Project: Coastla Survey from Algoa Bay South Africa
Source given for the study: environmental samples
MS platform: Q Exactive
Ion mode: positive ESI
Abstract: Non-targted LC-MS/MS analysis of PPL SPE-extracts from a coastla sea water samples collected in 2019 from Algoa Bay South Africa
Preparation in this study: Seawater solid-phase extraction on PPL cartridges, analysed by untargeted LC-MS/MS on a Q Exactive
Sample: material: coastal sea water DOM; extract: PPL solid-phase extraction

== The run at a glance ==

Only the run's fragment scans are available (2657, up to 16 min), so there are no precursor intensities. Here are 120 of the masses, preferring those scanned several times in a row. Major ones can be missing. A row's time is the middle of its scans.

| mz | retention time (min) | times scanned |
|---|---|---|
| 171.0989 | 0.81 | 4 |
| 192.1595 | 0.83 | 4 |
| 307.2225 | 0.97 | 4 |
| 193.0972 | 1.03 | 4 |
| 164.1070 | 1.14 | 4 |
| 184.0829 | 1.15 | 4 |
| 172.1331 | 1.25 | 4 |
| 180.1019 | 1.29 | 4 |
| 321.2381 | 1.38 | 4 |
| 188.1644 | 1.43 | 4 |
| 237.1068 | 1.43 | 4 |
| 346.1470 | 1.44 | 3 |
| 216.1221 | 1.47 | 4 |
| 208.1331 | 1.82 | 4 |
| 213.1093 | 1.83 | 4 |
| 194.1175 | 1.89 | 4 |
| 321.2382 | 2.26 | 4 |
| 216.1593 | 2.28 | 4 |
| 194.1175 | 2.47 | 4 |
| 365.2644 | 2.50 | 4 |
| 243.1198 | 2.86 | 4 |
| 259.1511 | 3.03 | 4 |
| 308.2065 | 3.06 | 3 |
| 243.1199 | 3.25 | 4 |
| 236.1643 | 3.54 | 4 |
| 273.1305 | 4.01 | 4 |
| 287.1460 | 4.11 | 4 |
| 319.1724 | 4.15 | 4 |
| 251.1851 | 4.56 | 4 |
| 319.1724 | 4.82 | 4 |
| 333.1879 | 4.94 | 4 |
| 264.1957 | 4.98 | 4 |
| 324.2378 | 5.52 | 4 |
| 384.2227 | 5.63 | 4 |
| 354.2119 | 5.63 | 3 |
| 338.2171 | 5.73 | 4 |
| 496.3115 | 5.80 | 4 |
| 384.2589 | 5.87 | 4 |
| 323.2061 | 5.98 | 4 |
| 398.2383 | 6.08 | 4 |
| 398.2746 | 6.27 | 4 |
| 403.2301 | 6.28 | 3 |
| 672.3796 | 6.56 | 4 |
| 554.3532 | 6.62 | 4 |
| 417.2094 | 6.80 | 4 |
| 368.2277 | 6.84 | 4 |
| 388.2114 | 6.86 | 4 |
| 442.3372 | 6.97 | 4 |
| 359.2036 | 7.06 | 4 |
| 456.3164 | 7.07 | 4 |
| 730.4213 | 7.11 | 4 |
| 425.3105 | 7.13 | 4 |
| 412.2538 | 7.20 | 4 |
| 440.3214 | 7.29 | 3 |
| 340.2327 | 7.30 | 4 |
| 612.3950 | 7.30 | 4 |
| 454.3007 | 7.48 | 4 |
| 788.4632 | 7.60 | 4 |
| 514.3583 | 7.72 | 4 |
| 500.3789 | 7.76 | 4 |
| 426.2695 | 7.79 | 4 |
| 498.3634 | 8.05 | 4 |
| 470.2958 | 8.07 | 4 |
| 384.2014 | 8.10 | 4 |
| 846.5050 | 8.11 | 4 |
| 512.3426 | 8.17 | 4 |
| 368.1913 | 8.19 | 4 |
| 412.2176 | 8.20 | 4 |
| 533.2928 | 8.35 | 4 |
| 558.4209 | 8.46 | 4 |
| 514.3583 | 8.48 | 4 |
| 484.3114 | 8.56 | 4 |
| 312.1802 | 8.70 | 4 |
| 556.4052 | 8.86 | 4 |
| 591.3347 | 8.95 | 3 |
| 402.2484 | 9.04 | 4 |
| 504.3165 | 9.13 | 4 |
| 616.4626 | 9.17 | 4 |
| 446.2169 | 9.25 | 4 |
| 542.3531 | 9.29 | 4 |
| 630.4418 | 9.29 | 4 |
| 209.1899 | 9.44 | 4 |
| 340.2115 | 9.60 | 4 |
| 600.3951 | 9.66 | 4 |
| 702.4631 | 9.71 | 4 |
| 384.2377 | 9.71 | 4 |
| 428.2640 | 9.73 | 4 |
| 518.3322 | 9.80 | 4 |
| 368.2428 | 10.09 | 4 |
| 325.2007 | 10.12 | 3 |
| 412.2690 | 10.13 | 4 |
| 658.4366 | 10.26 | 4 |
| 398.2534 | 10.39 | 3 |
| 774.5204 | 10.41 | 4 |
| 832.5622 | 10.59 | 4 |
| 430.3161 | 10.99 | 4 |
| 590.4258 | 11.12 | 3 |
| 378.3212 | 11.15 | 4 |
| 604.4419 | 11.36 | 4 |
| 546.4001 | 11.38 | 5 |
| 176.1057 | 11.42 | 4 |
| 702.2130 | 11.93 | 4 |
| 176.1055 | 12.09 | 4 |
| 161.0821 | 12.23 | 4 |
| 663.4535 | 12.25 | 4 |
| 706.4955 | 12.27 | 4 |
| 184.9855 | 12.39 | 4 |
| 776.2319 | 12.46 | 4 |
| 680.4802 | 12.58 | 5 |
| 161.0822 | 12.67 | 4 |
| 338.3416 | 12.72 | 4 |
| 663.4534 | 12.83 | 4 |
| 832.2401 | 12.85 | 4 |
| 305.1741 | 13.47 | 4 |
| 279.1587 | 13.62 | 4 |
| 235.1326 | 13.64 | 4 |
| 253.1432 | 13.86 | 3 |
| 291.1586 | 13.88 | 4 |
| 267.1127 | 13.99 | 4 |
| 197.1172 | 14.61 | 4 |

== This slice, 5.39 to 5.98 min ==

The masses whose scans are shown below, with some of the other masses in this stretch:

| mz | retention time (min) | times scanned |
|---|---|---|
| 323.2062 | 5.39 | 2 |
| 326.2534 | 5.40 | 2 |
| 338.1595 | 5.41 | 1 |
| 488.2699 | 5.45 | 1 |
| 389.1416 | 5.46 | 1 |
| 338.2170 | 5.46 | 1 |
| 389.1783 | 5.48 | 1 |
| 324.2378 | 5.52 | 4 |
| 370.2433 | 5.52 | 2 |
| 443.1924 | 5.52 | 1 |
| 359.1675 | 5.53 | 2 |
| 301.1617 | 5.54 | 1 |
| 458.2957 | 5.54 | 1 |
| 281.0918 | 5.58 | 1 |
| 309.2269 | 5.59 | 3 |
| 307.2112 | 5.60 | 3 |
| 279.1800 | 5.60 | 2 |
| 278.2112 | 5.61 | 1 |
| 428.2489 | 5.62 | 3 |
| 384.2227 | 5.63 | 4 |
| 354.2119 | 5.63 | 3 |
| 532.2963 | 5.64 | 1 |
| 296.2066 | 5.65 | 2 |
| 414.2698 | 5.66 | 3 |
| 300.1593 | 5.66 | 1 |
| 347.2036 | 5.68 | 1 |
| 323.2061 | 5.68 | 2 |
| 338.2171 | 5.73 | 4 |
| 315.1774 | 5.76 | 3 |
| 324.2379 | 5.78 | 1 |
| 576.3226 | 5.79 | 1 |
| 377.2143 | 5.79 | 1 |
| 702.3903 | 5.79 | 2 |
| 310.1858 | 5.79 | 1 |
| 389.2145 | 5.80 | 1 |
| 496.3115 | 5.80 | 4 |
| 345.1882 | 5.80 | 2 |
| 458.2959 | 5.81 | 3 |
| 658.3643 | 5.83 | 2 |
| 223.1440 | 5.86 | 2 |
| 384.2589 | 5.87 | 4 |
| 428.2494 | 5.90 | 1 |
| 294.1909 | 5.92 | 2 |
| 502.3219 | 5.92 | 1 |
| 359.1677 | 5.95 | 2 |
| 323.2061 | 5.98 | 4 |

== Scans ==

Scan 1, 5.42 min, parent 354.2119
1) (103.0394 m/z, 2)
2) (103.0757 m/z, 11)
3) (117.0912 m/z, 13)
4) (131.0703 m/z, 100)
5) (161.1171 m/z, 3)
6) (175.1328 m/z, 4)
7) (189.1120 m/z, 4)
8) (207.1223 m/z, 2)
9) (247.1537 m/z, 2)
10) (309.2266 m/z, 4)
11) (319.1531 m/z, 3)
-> Likely formula C15H28O8 ([M+NH4]+, ion C15H32NO8+).
Fragment ions:
- 175.1328 = C9H19O3+ loss of C6H13NO5
- 131.0703 = C6H11O3+
- 117.0912 = C6H13O2+
- 103.0757 = C5H11O2+

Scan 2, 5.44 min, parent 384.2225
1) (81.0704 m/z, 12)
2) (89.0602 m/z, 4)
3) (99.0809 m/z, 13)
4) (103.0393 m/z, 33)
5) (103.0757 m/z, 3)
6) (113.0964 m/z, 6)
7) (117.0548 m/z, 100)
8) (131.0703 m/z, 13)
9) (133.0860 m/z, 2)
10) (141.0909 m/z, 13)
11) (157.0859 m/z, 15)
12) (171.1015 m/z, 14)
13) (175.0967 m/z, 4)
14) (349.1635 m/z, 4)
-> Likely formula C16H30O9 ([M+NH4]+, ion C16H34NO9+).
Fragment ions:
- 171.1015 = C9H15O3+
- 157.0859 = C8H13O3+
- 141.0909 = C8H13O2+
- 131.0703 = C6H11O3+
- 117.0548 = C5H9O3+
- 113.0964 = C7H13O+
- 103.0393 = C4H7O3+
- 99.0809 = C6H11O+
- 81.0704 = C6H9+

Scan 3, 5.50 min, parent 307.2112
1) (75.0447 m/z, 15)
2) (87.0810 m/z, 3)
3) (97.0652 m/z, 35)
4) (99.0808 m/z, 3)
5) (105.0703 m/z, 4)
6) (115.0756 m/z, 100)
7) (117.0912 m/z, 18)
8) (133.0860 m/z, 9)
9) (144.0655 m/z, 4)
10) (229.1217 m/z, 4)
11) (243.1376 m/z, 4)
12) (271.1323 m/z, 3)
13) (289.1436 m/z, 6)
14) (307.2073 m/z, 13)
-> Likely formula C15H30O6 ([M+H]+, ion C15H31O6+).
Fragment ions:
- 133.0860 = C6H13O3+ loss of C9H18O3
- 117.0912 = C6H13O2+ loss of C9H18O4
- 115.0756 = C6H11O2+ loss of C9H20O4
- 97.0652 = C6H9O+
- 75.0447 = C3H7O2+

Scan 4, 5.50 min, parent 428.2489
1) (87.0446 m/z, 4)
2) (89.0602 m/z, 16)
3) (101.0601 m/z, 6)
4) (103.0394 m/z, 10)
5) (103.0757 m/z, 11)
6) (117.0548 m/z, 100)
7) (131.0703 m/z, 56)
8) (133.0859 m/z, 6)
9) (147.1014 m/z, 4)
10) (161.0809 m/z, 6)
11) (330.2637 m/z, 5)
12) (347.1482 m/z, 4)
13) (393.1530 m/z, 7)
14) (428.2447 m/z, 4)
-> Likely formula C18H34O10 ([M+NH4]+, ion C18H38NO10+).
Structure candidates for C18H34O10 [M+NH4]+, most likely first:
- 0.23 CCOC(=O)COCCOCCOCCOCCOCCOCC(=O)OCC
- 0.08 COC(=O)CCOCCOCCOCCOCCOCCOCCC(=O)OC
- 0.06 O=CCOCCOCCOCCOCCOCCOCCOCCOCC=O
- 0.03 CCOC(=O)CCOCCOCCOCCOCCOCCOCC(=O)OC
- 0.60 none of these
Fragment ions:
- 428.2447 = precursor
- 161.0809 = C7H13O4+
- 147.1014 = C7H15O3+
- 133.0859 = C6H13O3+
- 131.0703 = C6H11O3+
- 117.0548 = C5H9O3+
- 103.0757 = C5H11O2+
- 103.0394 = C4H7O3+
- 101.0601 = C5H9O2+
- 89.0602 = C4H9O2+

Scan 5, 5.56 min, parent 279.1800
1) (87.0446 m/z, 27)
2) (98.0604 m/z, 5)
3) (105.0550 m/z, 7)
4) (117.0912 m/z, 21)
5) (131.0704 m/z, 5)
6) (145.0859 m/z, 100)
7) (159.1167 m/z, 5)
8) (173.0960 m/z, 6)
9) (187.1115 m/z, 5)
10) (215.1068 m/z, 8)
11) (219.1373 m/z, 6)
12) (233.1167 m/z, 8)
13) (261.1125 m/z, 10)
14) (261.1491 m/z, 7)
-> Likely formula C13H26O6 ([M+H]+, ion C13H27O6+).
Fragment ions:
- 159.1167 = C12H15+
- 145.0859 = C7H13O3+ loss of C6H14O3
- 131.0704 = C6H11O3+ loss of C7H16O3
- 117.0912 = C6H13O2+ loss of C7H14O4
- 105.0550 = C4H9O3+ loss of C9H18O3
- 87.0446 = C4H7O2+ loss of C9H20O4

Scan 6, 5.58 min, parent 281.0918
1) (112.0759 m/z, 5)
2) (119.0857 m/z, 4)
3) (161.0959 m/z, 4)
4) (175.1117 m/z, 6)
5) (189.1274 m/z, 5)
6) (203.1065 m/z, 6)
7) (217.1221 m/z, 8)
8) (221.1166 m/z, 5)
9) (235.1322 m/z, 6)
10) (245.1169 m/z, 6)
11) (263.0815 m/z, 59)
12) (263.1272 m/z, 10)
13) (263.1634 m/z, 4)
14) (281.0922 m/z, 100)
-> Likely formula C16H12N2O3 ([M+H]+, ion C16H13N2O3+). This scan alone may not settle the call.
Fragment ions:
- 281.0922 = precursor
- 263.0815 = C16H11N2O2+ loss of H2O

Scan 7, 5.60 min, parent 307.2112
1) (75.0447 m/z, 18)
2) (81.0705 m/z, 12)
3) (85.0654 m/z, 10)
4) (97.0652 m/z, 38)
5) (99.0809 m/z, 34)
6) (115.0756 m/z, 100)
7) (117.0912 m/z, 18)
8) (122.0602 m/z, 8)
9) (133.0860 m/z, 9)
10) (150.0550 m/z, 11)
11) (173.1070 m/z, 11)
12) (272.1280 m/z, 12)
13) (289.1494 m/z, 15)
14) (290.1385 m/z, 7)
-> Composition C15H31O6+; not identified further.
Fragment ions:
- 133.0860 = C6H13O3+ loss of C9H18O3
- 117.0912 = C6H13O2+ loss of C9H18O4
- 115.0756 = C6H11O2+ loss of C9H20O4
- 99.0809 = C6H11O+
- 97.0652 = C6H9O+
- 85.0654 = C5H9O+
- 81.0705 = C6H9+
- 75.0447 = C3H7O2+

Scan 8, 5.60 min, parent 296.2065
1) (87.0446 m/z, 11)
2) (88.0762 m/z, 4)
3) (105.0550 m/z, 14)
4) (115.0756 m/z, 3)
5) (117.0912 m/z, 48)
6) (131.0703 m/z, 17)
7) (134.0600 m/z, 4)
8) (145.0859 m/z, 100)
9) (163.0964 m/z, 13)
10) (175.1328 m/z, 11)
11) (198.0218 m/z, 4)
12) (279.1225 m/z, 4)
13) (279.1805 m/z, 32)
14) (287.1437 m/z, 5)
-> Elutes with scan 5, and together they fit one molecule, C13H26O6, as [M+H]+ there and [M+NH4]+ here. The ion is then C13H30NO6+.
Fragment ions:
- 279.1805 = C13H27O6+ loss of NH3
- 175.1328 = C9H19O3+ loss of C4H11NO3
- 163.0964 = C7H15O4+ loss of C6H15NO2
- 145.0859 = C7H13O3+
- 131.0703 = C6H11O3+
- 117.0912 = C6H13O2+ loss of C7H17NO4
- 105.0550 = C4H9O3+ loss of C9H21NO3
- 87.0446 = C4H7O2+

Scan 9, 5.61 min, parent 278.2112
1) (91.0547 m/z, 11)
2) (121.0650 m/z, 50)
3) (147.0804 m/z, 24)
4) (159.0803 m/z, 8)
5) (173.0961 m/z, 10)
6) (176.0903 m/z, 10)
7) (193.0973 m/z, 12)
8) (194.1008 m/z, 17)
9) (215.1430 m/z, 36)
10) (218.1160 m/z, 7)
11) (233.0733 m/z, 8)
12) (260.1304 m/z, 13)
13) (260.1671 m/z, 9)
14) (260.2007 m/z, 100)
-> Precursor loses H2O to 260.2007. Tentative formulas, best first: C17H28NO2+, score 0.93. Top candidate: [M+H]+ of C17H27NO2. If C17H28NO2+: assigned ions: 260.2007 C17H26NO+, 215.1430 C15H19O+, 147.0804 C10H11O+, 121.0650 C8H9O+, 91.0547 C7H7+. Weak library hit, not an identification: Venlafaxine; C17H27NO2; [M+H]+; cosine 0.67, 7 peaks.

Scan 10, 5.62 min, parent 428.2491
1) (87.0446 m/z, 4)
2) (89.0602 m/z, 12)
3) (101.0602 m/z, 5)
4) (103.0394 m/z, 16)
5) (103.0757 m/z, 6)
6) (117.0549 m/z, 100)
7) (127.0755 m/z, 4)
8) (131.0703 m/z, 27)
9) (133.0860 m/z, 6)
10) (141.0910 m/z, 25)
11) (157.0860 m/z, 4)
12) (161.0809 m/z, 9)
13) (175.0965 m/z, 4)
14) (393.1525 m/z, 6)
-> Likely formula C18H34O10 ([M+NH4]+, ion C18H38NO10+).
Structure candidates for C18H34O10 [M+NH4]+, most likely first:
- 0.22 CCOC(=O)COCCOCCOCCOCCOCCOCC(=O)OCC
- 0.08 COC(=O)CCOCCOCCOCCOCCOCCOCCC(=O)OC
- 0.06 O=CCOCCOCCOCCOCCOCCOCCOCCOCC=O
- 0.03 CCOC(=O)CCOCCOCCOCCOCCOCCOCC(=O)OC
- 0.61 none of these
Fragment ions:
- 161.0809 = C7H13O4+
- 141.0910 = C8H13O2+
- 133.0860 = C6H13O3+
- 131.0703 = C6H11O3+
- 127.0755 = C7H11O2+
- 117.0549 = C5H9O3+
- 103.0757 = C5H11O2+
- 103.0394 = C4H7O3+
- 101.0602 = C5H9O2+
- 89.0602 = C4H9O2+

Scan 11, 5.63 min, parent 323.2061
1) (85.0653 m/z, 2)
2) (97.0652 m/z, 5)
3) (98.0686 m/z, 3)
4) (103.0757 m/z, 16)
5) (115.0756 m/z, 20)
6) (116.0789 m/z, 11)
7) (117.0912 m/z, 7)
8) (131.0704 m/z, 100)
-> Likely formula C15H30O7 ([M+H]+, ion C15H31O7+).
Fragment ions:
- 131.0704 = C6H11O3+ loss of C9H20O4
- 117.0912 = C6H13O2+
- 115.0756 = C6H11O2+
- 103.0757 = C5H11O2+
- 97.0652 = C6H9O+

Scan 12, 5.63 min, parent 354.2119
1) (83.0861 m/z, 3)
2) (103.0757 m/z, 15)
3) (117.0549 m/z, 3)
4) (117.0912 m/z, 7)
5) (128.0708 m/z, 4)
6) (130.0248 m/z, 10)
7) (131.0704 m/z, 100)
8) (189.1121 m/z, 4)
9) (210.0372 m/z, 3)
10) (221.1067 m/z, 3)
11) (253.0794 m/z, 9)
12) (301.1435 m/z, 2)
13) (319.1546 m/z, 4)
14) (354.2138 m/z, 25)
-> Likely formula C15H28O8 ([M+NH4]+, ion C15H32NO8+). This scan alone may not settle the call.
Fragment ions:
- 354.2138 = precursor
- 189.1121 = C9H17O4+ loss of C6H15NO4
- 131.0704 = C6H11O3+
- 117.0912 = C6H13O2+
- 103.0757 = C5H11O2+

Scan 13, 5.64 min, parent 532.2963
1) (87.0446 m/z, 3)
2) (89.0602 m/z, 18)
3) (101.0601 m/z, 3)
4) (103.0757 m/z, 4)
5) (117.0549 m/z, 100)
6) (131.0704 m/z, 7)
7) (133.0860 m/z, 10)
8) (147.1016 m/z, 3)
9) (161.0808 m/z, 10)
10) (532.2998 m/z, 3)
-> [M+NH4]+ of C22H42O13; a weak lead is COC(=O)COCCOCCOCCOCCOCCOCCOCCOCCOCC(=O)OC or something close to it. Likely class: Carboxylic acids and derivatives.
Structure candidates for C22H42O13 [M+NH4]+, most likely first:
- 0.42 COC(=O)COCCOCCOCCOCCOCCOCCOCCOCCOCC(=O)OC
- 0.26 O=C(O)CCOCCOCCOCCOCCOCCOCCOCCOCCOCCC(=O)O
- 0.32 none of these
Fragment ions:
- 532.2998 = precursor
- 161.0808 = C7H13O4+
- 133.0860 = C6H13O3+
- 131.0704 = C6H11O3+
- 117.0549 = C5H9O3+
- 103.0757 = C5H11O2+
- 89.0602 = C4H9O2+

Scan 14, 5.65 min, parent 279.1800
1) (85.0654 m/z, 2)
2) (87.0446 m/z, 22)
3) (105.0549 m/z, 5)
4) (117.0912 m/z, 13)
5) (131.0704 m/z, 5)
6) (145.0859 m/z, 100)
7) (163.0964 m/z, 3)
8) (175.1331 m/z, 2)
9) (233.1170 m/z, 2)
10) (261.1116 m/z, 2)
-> Likely formula C13H26O6 ([M+H]+, ion C13H27O6+). This scan alone may not settle the call.
Fragment ions:
- 145.0859 = C7H13O3+ loss of C6H14O3
- 131.0704 = C6H11O3+ loss of C7H16O3
- 117.0912 = C6H13O2+ loss of C7H14O4
- 105.0549 = C4H9O3+ loss of C9H18O3
- 87.0446 = C4H7O2+ loss of C9H20O4

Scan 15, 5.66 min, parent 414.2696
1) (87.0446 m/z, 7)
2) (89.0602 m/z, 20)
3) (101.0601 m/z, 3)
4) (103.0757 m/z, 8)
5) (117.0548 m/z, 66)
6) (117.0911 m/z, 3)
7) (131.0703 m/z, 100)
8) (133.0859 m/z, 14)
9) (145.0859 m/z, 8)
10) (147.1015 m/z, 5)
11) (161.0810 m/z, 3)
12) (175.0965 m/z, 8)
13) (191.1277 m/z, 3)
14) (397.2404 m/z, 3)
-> Likely formula C18H36O9 ([M+NH4]+, ion C18H40NO9+).
Structure candidates for C18H36O9 [M+NH4]+, most likely first:
- 0.19 COC(=O)COCCOCCOCCOCCOCCOCCOC(C)C
- 0.08 CCOCCOCCOCCOCCOCCOCCOCCC(=O)OC
- 0.73 none of these
Fragment ions:
- 175.0965 = C8H15O4+
- 147.1015 = C7H15O3+
- 145.0859 = C7H13O3+
- 133.0859 = C6H13O3+
- 131.0703 = C6H11O3+
- 117.0548 = C5H9O3+
- 103.0757 = C5H11O2+
- 89.0602 = C4H9O2+
- 87.0446 = C4H7O2+

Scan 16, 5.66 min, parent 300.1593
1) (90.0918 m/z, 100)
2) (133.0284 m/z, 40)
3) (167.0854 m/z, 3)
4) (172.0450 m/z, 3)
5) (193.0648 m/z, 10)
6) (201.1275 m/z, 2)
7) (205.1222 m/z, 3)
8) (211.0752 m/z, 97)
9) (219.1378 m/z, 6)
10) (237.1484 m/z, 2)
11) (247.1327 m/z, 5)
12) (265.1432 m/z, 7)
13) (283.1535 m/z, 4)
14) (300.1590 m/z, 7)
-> Likely formula C18H21NO3 ([M+H]+, ion C18H22NO3+). Likely class: Benzene and substituted derivatives.
Structure candidates for C18H21NO3 [M+H]+, most likely first:
- 0.07 2-[2-(dimethylamino)ethoxy]-2,2-diphenylacetic acid, CN(C)CCOC(C(=O)O)(c1ccccc1)c1ccccc1 (in silico)
- 0.06 2-[2-(dimethylamino)ethoxy-phenylmethyl]benzoic acid, CN(C)CCOC(c1ccccc1)c1ccccc1C(=O)O
- 0.87 none of these
Fragment ions:
- 300.1590 = precursor
- 247.1327 = C15H19O3+ loss of C3H3N
- 219.1378 = C14H19O2+ loss of C4H3NO
- 211.0752 = C14H11O2+ loss of C4H11NO
- 133.0284 = C8H5O2+ loss of C10H17NO
- 90.0918 = C4H12NO+

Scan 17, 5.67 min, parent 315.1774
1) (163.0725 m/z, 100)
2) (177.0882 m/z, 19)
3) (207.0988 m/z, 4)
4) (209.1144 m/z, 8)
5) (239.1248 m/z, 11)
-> Composition C12H23N6O4+; not identified further. This ion alone may not settle the call.
Fragment ions:
- 239.1248 = C9H15N6O2+ loss of C3H8O2
- 209.1144 = C8H13N6O+ loss of C4H10O3
- 163.0725 = C6H7N6+

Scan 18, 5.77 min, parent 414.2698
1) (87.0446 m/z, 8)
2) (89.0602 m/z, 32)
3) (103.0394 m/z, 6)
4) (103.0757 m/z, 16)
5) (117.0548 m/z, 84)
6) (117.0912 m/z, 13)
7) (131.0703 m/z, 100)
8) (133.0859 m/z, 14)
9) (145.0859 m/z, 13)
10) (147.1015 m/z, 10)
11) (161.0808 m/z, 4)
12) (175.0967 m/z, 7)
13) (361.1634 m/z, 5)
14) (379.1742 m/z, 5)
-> Likely formula C18H36O9 ([M+NH4]+, ion C18H40NO9+).
Structure candidates for C18H36O9 [M+NH4]+, most likely first:
- 0.19 COC(=O)COCCOCCOCCOCCOCCOCCOC(C)C
- 0.08 CCOCCOCCOCCOCCOCCOCCOCCC(=O)OC
- 0.73 none of these
Fragment ions:
- 175.0967 = C8H15O4+
- 161.0808 = C7H13O4+
- 147.1015 = C7H15O3+
- 145.0859 = C7H13O3+
- 133.0859 = C6H13O3+
- 131.0703 = C6H11O3+
- 117.0912 = C6H13O2+
- 117.0548 = C5H9O3+
- 103.0757 = C5H11O2+
- 103.0394 = C4H7O3+
- 89.0602 = C4H9O2+
- 87.0446 = C4H7O2+

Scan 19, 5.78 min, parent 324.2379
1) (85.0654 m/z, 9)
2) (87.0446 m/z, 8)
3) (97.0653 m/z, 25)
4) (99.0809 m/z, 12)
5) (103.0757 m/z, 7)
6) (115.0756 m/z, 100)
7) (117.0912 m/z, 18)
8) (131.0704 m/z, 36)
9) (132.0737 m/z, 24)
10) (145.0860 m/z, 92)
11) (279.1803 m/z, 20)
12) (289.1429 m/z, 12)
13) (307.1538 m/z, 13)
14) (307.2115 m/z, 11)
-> Likely formula C15H30O6 ([M+NH4]+, ion C15H34NO6+).
Fragment ions:
- 307.2115 = C15H31O6+ loss of NH3
- 279.1803 = C13H27O6+ loss of C2H7N
- 145.0860 = C7H13O3+
- 131.0704 = C6H11O3+
- 117.0912 = C6H13O2+
- 115.0756 = C6H11O2+
- 103.0757 = C5H11O2+
- 99.0809 = C6H11O+
- 97.0653 = C6H9O+
- 87.0446 = C4H7O2+
- 85.0654 = C5H9O+

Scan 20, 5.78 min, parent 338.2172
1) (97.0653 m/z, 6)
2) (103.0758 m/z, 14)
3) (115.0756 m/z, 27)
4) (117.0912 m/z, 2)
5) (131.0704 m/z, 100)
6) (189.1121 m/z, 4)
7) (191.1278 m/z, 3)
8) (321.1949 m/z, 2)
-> Likely formula C15H28O7 ([M+NH4]+, ion C15H32NO7+).
Fragment ions:
- 131.0704 = C6H11O3+
- 115.0756 = C6H11O2+
- 103.0758 = C5H11O2+
- 97.0653 = C6H9O+

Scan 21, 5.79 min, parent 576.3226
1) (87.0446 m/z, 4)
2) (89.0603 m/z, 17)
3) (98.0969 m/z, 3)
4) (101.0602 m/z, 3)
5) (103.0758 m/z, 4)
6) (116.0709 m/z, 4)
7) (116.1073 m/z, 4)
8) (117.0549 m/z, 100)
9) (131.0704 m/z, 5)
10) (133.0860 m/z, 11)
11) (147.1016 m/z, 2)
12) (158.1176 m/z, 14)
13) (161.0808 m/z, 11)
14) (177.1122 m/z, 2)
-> Likely formula C24H46O14 ([M+NH4]+, ion C24H50NO14+). Likely class: Carboxylic acids and derivatives.
Structure candidates for C24H46O14 [M+NH4]+, most likely first:
- 0.24 O=C(O)CCOCCOCCOCCOCCOCCOCCOCCOCCOCCOCCC(=O)O
- 0.22 COC(=O)COCCOCCOCCOCCOCCOCCOCCOCCOCCOCC(=O)OC
- 0.54 none of these
Fragment ions:
- 161.0808 = C7H13O4+
- 158.1176 = C8H16NO2+
- 133.0860 = C6H13O3+
- 131.0704 = C6H11O3+
- 117.0549 = C5H9O3+
- 89.0603 = C4H9O2+

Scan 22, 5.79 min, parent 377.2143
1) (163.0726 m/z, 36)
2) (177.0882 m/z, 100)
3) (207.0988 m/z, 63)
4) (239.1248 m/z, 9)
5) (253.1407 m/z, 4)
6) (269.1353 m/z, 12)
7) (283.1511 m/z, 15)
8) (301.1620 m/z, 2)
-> [M+H]+ of C14H28N6O6; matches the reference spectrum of COCN(CO)c1nc(N(COC)COC)nc(N(COC)COC)n1.
Fragment ions:
- 301.1620 = C11H21N6O4+ loss of C3H8O2
- 283.1511 = C11H19N6O3+
- 239.1248 = C8H19N2O6+ loss of C6H10N4
- 207.0988 = C8H11N6O+
- 177.0882 = C7H9N6+
- 163.0726 = C6H7N6+

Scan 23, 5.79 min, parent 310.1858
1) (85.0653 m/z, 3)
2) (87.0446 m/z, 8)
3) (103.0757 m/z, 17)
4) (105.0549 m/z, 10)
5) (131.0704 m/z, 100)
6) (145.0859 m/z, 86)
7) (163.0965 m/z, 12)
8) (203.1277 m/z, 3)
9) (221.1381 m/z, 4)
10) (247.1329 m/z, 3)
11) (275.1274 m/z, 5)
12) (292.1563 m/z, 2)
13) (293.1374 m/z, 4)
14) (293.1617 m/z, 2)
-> Likely formula C13H24O7 ([M+NH4]+, ion C13H28NO7+).
Fragment ions:
- 221.1381 = C10H21O5+ loss of C3H7NO2
- 163.0965 = C7H15O4+ loss of C6H13NO3
- 145.0859 = C7H13O3+ loss of C6H15NO4
- 131.0704 = C6H11O3+ loss of C7H17NO4
- 105.0549 = C4H9O3+
- 103.0757 = C5H11O2+
- 87.0446 = C4H7O2+

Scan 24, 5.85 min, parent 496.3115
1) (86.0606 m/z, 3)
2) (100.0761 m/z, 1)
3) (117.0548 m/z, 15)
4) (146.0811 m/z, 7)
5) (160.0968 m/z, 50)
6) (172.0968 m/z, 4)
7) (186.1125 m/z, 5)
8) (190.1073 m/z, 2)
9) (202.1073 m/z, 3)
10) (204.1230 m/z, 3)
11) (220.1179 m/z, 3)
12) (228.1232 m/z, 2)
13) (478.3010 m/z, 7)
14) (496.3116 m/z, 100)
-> Composition C23H46NO10+; not identified further.
Fragment ions:
- 496.3116 = precursor
- 478.3010 = C23H44NO9+ loss of H2O
- 220.1179 = C9H18NO5+
- 204.1230 = C9H18NO4+
- 202.1073 = C9H16NO4+
- 186.1125 = C9H16NO3+
- 172.0968 = C8H14NO3+
- 160.0968 = C7H14NO3+
- 146.0811 = C6H12NO3+
- 117.0548 = C5H9O3+
- 86.0606 = C4H8NO+

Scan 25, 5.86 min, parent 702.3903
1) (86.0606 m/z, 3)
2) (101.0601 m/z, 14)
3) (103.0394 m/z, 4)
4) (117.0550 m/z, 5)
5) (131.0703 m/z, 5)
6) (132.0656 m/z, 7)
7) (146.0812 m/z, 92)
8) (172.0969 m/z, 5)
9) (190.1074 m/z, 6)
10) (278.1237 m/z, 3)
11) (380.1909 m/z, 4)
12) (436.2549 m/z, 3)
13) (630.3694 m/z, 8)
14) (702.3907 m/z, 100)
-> Composition C31H60NO16+; not identified further.
Fragment ions:
- 702.3907 = precursor
- 630.3694 = C28H56NO14+ loss of C3H4O2
- 380.1909 = C16H30NO9+
- 190.1074 = C8H16NO4+
- 172.0969 = C8H14NO3+
- 146.0812 = C6H12NO3+
- 132.0656 = C5H10NO3+
- 131.0703 = C6H11O3+
- 117.0550 = C5H9O3+
- 103.0394 = C4H7O3+
- 101.0601 = C5H9O2+

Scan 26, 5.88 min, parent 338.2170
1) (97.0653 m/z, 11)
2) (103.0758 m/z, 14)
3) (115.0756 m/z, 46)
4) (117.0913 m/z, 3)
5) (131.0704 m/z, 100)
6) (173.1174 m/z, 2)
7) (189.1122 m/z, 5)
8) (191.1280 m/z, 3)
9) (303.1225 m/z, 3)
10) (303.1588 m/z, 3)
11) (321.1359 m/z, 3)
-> Likely formula C15H28O7 ([M+NH4]+, ion C15H32NO7+).
Fragment ions:
- 189.1122 = C9H17O4+ loss of C6H15NO3
- 131.0704 = C6H11O3+
- 115.0756 = C6H11O2+
- 103.0758 = C5H11O2+
- 97.0653 = C6H9O+

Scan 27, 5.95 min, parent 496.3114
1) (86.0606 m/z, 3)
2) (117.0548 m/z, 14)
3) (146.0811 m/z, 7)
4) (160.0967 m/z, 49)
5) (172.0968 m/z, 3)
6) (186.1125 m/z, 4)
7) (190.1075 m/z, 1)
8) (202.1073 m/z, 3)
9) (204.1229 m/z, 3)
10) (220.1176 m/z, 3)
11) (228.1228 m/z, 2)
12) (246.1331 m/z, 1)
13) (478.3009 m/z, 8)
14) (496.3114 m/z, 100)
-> Composition C23H46NO10+; not identified further.
Fragment ions:
- 496.3114 = precursor
- 478.3009 = C23H44NO9+ loss of H2O
- 220.1176 = C9H18NO5+
- 204.1229 = C9H18NO4+
- 202.1073 = C9H16NO4+
- 186.1125 = C9H16NO3+
- 172.0968 = C8H14NO3+
- 160.0967 = C7H14NO3+
- 146.0811 = C6H12NO3+
- 117.0548 = C5H9O3+
- 86.0606 = C4H8NO+

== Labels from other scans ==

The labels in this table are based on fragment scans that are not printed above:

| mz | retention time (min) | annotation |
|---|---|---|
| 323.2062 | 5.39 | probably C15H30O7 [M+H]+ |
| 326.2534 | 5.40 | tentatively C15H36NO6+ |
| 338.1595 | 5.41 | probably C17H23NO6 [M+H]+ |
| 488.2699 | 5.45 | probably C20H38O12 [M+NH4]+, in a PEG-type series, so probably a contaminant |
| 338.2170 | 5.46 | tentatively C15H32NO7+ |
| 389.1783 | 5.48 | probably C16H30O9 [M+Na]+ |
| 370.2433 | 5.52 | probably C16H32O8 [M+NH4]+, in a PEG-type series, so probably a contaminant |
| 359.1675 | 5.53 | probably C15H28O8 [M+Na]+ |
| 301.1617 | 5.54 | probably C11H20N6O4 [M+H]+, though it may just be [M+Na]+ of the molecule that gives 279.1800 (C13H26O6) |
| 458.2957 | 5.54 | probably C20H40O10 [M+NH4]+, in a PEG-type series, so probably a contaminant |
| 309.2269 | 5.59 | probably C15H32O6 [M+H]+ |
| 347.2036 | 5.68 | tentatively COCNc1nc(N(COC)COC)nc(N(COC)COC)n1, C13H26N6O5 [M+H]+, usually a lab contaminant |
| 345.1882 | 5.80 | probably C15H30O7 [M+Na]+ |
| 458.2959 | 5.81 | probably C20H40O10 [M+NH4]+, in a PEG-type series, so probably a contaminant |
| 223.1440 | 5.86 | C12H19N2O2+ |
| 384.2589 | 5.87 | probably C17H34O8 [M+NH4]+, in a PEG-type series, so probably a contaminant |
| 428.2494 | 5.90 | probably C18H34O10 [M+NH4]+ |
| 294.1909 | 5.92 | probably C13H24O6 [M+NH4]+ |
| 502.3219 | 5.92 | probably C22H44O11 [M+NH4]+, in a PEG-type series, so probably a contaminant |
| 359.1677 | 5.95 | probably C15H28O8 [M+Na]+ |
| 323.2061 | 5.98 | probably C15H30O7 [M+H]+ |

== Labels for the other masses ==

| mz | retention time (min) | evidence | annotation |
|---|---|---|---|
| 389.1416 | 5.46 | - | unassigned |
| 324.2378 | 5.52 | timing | probably [M+NH4]+ of the molecule that gives 307.2112 (C15H30O6) |
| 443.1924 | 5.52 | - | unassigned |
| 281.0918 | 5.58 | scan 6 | probably C16H12N2O3 [M+H]+ |
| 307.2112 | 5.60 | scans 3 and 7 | probably C15H30O6 [M+H]+ |
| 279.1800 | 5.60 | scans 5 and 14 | probably C13H26O6 [M+H]+ |
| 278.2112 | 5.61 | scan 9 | unassigned |
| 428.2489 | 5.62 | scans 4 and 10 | probably C18H34O10 [M+NH4]+ |
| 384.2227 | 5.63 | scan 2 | probably C16H30O9 [M+NH4]+ |
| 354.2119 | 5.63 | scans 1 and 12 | probably C15H28O8 [M+NH4]+, in a PEG-type series, so probably a contaminant |
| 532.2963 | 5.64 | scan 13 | tentatively COC(=O)COCCOCCOCCOCCOCCOCCOCCOCCOCC(=O)OC or an isomer, C22H42O13 [M+NH4]+, usually a lab contaminant |
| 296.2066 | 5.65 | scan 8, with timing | probably [M+NH4]+ of the molecule that gives 279.1800 (C13H26O6) |
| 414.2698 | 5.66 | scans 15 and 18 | probably C18H36O9 [M+NH4]+, in a PEG-type series, so probably a contaminant |
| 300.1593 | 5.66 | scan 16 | probably C18H21NO3 [M+H]+ |
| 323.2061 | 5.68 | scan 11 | probably C15H30O7 [M+H]+ |
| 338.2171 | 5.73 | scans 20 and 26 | probably C15H28O7 [M+NH4]+ |
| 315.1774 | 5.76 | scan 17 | probably C12H23N6O4+ |
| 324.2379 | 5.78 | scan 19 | probably C15H30O6 [M+NH4]+ |
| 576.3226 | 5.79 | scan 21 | probably C24H46O14 [M+NH4]+, in a PEG-type series, so probably a contaminant |
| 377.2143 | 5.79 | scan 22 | putatively COCN(CO)c1nc(N(COC)COC)nc(N(COC)COC)n1, C14H28N6O6 [M+H]+, usually a lab contaminant |
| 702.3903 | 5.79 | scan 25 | C31H60NO16+ |
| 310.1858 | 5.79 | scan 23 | probably C13H24O7 [M+NH4]+, in a PEG-type series, so probably a contaminant |
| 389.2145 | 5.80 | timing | probably [M+Na]+ of the molecule that gives 384.2589 (C17H34O8), in a PEG-type series, so probably a contaminant |
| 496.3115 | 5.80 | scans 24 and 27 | C23H46NO10+ |
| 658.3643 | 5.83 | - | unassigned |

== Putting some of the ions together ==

- At 5.60 min, 2 masses probably come from one molecule, C15H30O6: 307.2112 [M+H]+ and 324.2378 [M+NH4]+.
- At 5.60 min, 2 masses probably come from one molecule, C13H26O6: 279.1800 [M+H]+ and 296.2066 [M+NH4]+.
- At 5.87 min, 2 masses probably come from one molecule, C17H34O8, in a PEG-type series, so probably a contaminant: 384.2589 [M+NH4]+ and 389.2145 [M+Na]+.